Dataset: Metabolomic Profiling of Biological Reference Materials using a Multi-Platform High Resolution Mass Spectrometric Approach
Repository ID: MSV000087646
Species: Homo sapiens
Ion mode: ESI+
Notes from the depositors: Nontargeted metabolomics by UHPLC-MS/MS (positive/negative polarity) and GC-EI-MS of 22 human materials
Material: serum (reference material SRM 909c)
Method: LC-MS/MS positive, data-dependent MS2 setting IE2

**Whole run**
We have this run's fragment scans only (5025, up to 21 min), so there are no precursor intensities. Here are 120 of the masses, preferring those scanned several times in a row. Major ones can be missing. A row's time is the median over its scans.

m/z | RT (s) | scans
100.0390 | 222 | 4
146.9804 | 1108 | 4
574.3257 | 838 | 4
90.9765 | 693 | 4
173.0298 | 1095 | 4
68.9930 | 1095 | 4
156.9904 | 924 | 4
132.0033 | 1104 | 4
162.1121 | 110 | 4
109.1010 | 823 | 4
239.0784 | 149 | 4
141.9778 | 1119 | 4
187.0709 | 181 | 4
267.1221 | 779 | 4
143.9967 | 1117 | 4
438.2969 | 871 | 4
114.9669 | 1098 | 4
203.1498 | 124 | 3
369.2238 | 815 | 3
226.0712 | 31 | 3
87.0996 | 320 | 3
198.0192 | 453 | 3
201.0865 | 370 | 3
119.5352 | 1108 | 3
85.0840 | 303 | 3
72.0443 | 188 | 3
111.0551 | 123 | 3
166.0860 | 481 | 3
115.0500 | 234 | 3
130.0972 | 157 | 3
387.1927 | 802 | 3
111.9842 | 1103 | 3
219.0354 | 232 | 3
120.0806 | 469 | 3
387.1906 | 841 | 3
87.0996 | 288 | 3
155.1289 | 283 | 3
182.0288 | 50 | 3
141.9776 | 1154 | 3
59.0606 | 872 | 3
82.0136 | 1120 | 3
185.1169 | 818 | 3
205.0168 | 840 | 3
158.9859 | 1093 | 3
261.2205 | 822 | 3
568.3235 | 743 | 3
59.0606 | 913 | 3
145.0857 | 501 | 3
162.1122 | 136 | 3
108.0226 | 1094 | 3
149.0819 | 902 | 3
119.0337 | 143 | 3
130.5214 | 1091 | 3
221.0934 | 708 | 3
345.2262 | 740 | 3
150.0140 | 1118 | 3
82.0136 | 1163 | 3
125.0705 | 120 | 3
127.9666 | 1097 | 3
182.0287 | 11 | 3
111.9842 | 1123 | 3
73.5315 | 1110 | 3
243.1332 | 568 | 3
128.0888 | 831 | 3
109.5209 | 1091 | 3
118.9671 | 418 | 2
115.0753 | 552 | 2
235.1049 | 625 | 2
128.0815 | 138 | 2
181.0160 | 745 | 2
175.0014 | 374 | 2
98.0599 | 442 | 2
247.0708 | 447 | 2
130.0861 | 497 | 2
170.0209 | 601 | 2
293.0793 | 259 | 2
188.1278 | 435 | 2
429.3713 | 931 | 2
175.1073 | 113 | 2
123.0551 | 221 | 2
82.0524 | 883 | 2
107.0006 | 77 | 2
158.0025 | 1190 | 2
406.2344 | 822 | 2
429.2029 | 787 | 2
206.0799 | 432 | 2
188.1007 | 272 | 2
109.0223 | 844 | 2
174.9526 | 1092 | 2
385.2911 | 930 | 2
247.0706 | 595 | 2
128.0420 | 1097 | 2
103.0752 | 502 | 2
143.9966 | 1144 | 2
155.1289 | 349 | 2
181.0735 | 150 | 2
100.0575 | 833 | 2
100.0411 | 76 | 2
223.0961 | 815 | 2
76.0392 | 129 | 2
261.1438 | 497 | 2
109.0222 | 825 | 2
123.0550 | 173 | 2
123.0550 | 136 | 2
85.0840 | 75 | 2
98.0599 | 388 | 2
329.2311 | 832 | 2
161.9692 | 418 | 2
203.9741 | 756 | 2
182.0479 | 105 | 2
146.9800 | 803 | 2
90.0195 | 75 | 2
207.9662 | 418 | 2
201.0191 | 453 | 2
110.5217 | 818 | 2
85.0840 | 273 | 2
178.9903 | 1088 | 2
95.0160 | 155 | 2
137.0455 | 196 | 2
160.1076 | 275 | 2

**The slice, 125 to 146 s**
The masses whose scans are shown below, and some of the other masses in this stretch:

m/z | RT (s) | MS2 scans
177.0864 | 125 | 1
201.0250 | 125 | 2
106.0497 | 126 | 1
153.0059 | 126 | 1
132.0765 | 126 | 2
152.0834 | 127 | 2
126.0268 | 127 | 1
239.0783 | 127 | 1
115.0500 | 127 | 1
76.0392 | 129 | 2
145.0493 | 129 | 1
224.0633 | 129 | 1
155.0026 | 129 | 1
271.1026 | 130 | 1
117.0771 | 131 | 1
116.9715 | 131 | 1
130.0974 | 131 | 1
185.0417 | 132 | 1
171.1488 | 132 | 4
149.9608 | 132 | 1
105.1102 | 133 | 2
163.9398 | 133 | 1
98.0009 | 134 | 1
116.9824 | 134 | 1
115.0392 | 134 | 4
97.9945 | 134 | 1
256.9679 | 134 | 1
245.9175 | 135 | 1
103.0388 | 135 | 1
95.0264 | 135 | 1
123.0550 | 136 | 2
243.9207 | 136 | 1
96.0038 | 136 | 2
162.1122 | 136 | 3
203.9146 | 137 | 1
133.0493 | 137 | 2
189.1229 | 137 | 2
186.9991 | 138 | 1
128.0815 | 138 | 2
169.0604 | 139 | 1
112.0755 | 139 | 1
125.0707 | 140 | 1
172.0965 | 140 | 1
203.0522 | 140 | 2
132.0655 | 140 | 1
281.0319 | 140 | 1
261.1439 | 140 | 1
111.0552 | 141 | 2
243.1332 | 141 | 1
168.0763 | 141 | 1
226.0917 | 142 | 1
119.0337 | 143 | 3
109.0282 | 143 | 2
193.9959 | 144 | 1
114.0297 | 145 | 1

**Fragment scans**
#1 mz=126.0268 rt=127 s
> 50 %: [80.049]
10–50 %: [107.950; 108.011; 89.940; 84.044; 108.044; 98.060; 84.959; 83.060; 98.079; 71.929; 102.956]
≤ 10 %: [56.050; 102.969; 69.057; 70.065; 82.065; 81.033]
No annotation.

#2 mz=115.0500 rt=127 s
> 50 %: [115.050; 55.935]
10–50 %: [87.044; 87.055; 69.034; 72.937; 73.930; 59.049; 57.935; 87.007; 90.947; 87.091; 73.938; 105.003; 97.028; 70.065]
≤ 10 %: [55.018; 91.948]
C4H7N2O2+; most likely C4H6N2O2 as [M+H]+. No structure assigned.

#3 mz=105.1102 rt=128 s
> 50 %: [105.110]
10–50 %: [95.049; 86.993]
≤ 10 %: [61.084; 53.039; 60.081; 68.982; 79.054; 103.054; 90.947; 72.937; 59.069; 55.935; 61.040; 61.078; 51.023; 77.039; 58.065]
Tentative composition C5H14NO+. The selected precursor is its M+1 isotope peak.

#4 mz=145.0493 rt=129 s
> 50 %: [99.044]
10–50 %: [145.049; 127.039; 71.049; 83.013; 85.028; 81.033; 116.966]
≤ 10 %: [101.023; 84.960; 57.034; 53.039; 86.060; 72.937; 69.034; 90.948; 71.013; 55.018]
Composition C6H9O4+; not identified further.
Annotated peaks:
- 145.049 C6H9O4+ (precursor)
- 127.039 C6H7O3+ (loss of H2O)
- 101.023 C4H5O3+ (loss of C2H4O)
- 99.044 C5H7O2+ (loss of CH2O2)
- 85.028 C4H5O2+ (loss of C2H4O2)
- 83.013 C4H3O2+ (loss of C2H6O2)
- 81.033 C5H5O+ (loss of CH2O2 + H2O)
- 71.049 C4H7O+ (loss of C2H2O3)
- 69.034 C4H5O+ (loss of C2H4O3)
- 57.034 C3H5O+ (loss of C3H4O3)
- 53.039 C4H5+ (loss of C2H4O4)

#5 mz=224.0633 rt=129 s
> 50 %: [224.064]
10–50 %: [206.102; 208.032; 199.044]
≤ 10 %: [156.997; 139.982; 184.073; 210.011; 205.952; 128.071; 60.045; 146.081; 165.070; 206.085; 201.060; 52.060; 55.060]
By mass alone: 128.071 C6H10NO2+, 60.045 C2H6NO+.

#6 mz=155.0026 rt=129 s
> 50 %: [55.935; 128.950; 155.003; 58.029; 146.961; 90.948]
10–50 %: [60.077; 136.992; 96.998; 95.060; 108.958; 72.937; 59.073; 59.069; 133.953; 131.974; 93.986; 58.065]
Likely inorganic or metal-containing ion.

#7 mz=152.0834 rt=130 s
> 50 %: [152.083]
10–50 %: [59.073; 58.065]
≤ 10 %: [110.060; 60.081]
By mass alone: 110.060 C6H8NO+, 60.081 C3H10N+, 58.065 C3H8N+.

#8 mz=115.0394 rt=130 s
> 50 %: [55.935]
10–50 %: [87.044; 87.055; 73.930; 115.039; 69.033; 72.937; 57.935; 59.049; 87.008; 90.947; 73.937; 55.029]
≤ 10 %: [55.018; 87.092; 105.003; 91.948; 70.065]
C5H7O3+; most likely C5H6O3 as [M+H]+. No structure assigned.

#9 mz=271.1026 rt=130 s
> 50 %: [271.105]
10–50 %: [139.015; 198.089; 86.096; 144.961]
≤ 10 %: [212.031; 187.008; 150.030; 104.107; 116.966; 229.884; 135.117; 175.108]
By mass alone: 86.096 C5H12N+. Possible markers: 86.096 (leucine or isoleucine immonium).

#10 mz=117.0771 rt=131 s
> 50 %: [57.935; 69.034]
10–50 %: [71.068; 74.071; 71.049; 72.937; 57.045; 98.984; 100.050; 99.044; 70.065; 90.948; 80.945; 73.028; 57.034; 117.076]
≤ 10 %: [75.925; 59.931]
Losses from the precursor: NH3 to 100.050, HNCO to 74.071. By mass alone: 100.050 C3H6N3O+, 74.071 C2H8N3+, 73.028 C3H5O2+, 71.049 C4H7O+, 70.065 C4H8N+, 57.045 C2H5N2+, 57.034 C3H5O+. Possible markers: 70.065 (proline immonium).

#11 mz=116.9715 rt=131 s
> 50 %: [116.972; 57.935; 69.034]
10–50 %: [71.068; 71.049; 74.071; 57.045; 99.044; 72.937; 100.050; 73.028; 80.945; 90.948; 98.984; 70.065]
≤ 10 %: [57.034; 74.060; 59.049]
No confident match or formula.

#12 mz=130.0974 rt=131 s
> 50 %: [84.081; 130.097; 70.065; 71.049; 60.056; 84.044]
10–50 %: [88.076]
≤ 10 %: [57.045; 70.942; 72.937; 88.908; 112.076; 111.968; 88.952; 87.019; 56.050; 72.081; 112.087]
Composition C5H12N3O+; not identified further.
Structure candidates for C5H11N3O [M+H]+, most likely first:
- 4-guanidinobutanal, N=C(N)NCCCC=O (0.24)
- 2-hydroxypyrrolidine-1-carboximidamide, N=C(N)N1CCCC1O (0.04)
- other (0.72)
Annotated peaks:
- 130.097 C5H12N3O+ (precursor)
- 88.076 C4H10NO+ (loss of CH2N2)
- 84.044 C4H6NO+ (loss of CH6N2)
- 71.049 C4H7O+ (loss of CH5N3)
- 70.065 C4H8N+ (loss of CH4N2O)
- 57.045 C2H5N2+ (loss of C3H7NO)

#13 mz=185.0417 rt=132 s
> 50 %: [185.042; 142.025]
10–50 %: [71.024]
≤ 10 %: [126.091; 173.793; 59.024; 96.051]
Tentative composition C6H10NaO5+. A better scan would help confirm this.

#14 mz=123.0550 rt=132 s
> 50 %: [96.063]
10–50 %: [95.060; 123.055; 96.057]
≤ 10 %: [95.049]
Composition C6H7N2O+; not identified further.

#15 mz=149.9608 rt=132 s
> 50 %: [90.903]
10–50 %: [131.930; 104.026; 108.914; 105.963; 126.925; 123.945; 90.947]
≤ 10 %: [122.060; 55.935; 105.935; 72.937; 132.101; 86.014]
Likely inorganic or metal-containing ion.

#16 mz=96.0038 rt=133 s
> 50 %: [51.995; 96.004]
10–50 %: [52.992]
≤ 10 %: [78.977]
Tentatively chlorourea, NC(=O)NCl (CH3ClN2O, [M+H]+). The selected precursor is its M+1 isotope peak.

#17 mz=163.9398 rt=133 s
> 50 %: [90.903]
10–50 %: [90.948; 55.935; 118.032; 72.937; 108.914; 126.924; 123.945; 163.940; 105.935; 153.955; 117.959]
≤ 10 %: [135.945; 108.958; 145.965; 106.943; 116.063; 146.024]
Likely inorganic or metal-containing ion.

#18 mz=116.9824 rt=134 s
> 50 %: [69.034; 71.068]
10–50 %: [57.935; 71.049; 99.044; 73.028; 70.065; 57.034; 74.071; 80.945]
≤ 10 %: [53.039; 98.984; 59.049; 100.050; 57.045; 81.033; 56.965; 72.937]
Composition CH3ClN2NaO+; not identified further. Another ion of the same compound would help confirm this. Much of the strong signal is not assigned to this ion.

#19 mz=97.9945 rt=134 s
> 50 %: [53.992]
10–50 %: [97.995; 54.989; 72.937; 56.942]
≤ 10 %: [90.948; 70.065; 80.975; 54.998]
Losses from the precursor: HNCO to 54.989.

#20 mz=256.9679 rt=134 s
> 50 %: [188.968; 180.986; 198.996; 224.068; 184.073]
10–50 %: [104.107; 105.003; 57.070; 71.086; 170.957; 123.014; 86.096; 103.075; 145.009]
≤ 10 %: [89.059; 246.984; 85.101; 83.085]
Unknown.

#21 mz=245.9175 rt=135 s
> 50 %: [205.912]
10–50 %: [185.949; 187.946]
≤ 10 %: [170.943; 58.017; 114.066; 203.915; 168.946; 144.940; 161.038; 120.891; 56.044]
Likely inorganic or metal-containing ion.

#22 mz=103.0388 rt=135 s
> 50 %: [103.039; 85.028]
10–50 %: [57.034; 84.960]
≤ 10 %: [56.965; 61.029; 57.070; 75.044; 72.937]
Composition C4H7O3+; not identified further. May be an in-source fragment.
Annotated peaks:
- 103.039 C4H7O3+ (precursor)
- 85.028 C4H5O2+ (loss of H2O)
- 61.029 C2H5O2+ (loss of C2H2O)
- 57.034 C3H5O+ (loss of CH2O2)

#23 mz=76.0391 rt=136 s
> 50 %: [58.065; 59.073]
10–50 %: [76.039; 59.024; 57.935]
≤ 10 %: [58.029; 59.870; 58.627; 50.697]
Composition C2H6NO2+; not identified further. Much of the strong signal is not assigned to this ion.

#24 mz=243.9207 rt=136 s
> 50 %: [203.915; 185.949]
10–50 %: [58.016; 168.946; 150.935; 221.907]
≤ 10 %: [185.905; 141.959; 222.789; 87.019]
Likely inorganic or metal-containing ion.

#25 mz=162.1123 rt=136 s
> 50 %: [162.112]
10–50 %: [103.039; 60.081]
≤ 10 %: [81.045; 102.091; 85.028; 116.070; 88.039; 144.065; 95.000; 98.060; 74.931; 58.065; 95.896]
Composition C7H16NO3+; not identified further.
Annotated peaks:
- 162.112 C7H16NO3+ (precursor)
- 116.070 C5H10NO2+ (loss of C2H6O)
- 103.039 C4H7O3+ (loss of C3H9N)
- 102.091 C5H12NO+ (loss of C2H4O2)
- 98.060 C5H8NO+
- 88.039 C3H6NO2+ (loss of C4H10O)
- 85.028 C4H5O2+
- 60.081 C3H10N+ (loss of C4H6O3)
- 58.065 C3H8N+ (loss of C4H8O3)

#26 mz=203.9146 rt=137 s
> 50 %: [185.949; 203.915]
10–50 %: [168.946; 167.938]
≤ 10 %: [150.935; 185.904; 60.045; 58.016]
Likely inorganic or metal-containing ion.

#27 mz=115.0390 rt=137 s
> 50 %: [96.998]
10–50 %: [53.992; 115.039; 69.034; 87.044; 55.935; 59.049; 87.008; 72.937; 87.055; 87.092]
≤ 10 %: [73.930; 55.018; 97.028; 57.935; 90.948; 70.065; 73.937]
Composition C5H7O3+; not identified further. A better scan would help confirm this. Much of the strong signal is not assigned to this ion.

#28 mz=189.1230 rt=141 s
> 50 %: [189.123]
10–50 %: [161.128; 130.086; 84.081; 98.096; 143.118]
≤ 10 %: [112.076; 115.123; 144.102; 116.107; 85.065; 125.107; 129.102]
Level 3: related to the [M+H]+ ion of N2-Formyl Lysine, NCCCCC(N=CO)C(=O)O, with +CH2 (+14.0157 Da). Ion C8H17N2O3+, neutral C8H16N2O3. Likely change: one more CH2 (methylated form or homolog). Treat the relationship as a lead only.
Annotated peaks:
- 189.123 C8H17N2O3+ (precursor)
- 161.128 C7H17N2O2+ (loss of CO)
- 144.102 C7H14NO2+ (loss of CH3NO)
- 143.118 C7H15N2O+ (loss of CH2O2)
- 130.086 C6H12NO2+ (loss of C2H5NO)
- 129.102 C6H13N2O+ (loss of C2H4O2)
- 116.107 C6H14NO+ (loss of C2H3NO2)
- 115.123 C6H15N2+ (loss of C2H2O3)
- 112.076 C6H10NO+ (loss of C2H7NO2)
- 98.096 C6H12N+ (loss of C2H5NO3)
- 85.065 C5H9O+ (loss of C3H8N2O2)
- 84.081 C5H10N+ (loss of C3H7NO3)

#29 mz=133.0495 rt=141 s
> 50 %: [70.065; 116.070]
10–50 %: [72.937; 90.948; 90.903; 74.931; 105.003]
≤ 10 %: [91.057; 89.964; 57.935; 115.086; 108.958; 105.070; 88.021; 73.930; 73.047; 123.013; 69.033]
By mass alone: 70.065 C4H8N+. Possible markers: 70.065 (proline immonium).

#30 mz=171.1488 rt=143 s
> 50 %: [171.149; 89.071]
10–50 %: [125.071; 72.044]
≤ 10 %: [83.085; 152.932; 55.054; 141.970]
C9H19N2O+; most likely C9H18N2O as [M+H]+. No structure assigned.
Structure candidates for C9H18N2O [M+H]+, most likely first:
- 3-Cyclohexyl-1,1-dimethylurea, CN(C)C(=O)NC1CCCCC1 (0.38)
- other (0.62)
Annotated peaks:
- 171.149 C9H19N2O+ (precursor)
- 89.071 C3H9N2O+ (loss of C6H10)
- 83.085 C6H11+ (loss of C3H8N2O)
- 72.044 C3H6NO+ (loss of C6H13N)

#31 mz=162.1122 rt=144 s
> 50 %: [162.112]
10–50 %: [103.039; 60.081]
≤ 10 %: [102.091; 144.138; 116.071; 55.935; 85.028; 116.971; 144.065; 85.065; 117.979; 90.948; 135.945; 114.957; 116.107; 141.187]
Composition C7H16NO3+; not identified further.
Annotated peaks:
- 162.112 C7H16NO3+ (precursor)
- 116.107 C6H14NO+ (loss of CH2O2)
- 116.071 C5H10NO2+ (loss of C2H6O)
- 103.039 C4H7O3+ (loss of C3H9N)
- 102.091 C5H12NO+ (loss of C2H4O2)
- 85.065 C5H9O+ (loss of C2H7NO2)
- 85.028 C4H5O2+
- 60.081 C3H10N+ (loss of C4H6O3)

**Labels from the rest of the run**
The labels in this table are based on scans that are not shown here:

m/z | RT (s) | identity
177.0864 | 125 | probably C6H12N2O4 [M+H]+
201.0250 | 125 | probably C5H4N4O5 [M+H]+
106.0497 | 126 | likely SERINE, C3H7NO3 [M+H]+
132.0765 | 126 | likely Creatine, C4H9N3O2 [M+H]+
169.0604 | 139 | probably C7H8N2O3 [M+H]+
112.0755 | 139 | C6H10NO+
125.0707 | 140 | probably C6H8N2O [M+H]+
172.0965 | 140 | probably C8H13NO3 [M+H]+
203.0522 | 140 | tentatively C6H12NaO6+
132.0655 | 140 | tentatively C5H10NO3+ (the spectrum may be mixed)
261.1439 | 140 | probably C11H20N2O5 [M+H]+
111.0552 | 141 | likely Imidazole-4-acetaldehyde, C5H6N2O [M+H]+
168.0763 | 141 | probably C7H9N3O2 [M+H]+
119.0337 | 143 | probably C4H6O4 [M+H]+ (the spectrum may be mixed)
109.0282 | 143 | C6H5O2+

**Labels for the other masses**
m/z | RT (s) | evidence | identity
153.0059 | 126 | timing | probably [M+K]+ of the molecule that gives 115.0500 (C4H6N2O2)
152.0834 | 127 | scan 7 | no label
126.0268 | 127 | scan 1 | no label
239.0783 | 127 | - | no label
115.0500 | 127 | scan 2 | probably C4H6N2O2 [M+H]+
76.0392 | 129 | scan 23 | probably C2H6NO2+ (the spectrum may be mixed)
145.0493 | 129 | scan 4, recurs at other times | C6H9O4+ (perhaps background, or a peak's tail)
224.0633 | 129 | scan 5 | no label
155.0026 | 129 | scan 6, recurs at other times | probably an inorganic or metal-containing ion (perhaps background, or a peak's tail)
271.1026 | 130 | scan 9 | no label
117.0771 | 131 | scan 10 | no label
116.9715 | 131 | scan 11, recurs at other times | no label (perhaps background, or a peak's tail)
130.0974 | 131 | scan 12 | C5H12N3O+
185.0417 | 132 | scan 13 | tentatively C6H10NaO5+
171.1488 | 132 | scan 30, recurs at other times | probably C9H18N2O [M+H]+ (perhaps background, or a peak's tail)
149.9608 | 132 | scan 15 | probably an inorganic or metal-containing ion
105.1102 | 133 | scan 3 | perhaps an isotope peak of C5H14NO+
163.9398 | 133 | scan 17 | probably an inorganic or metal-containing ion
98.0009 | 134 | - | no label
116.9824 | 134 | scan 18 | probably CH3ClN2NaO+ (the spectrum may be mixed)
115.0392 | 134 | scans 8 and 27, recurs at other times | probably C5H6O3 [M+H]+ (perhaps background, or a peak's tail)
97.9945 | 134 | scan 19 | no label
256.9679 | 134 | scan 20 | no label
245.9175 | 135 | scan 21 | probably an inorganic or metal-containing ion
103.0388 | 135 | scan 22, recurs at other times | C4H7O3+ (perhaps background, or a peak's tail)
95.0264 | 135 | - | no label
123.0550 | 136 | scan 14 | probably C6H7N2O+
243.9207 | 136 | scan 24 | probably an inorganic or metal-containing ion
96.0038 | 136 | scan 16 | perhaps an isotope peak of CH4ClN2O+
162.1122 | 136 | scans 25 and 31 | C7H16NO3+
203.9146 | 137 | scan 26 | probably an inorganic or metal-containing ion
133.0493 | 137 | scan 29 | no label
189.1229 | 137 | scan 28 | probably C8H16N2O3 [M+H]+
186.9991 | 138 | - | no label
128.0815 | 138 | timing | probably [M+NH4]+ of the molecule that gives 111.0552 (likely Imidazole-4-acetaldehyde)
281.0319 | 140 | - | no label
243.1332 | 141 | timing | probably [M+H-H2O]+ of the molecule that gives 261.1439 (C11H20N2O5)
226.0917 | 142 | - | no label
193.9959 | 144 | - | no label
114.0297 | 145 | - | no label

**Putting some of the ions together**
- At 127 s, 2 masses probably come from one molecule, C4H6N2O2: 115.0500 [M+H]+ and 153.0059 [M+K]+.
- At 140 s, 2 masses probably come from one molecule, C11H20N2O5: 261.1439 [M+H]+ and 243.1332 [M+H-H2O]+.
- At 141 s, 2 masses probably come from one molecule, likely Imidazole-4-acetaldehyde (C5H6N2O): 111.0552 [M+H]+ and 128.0815 [M+NH4]+.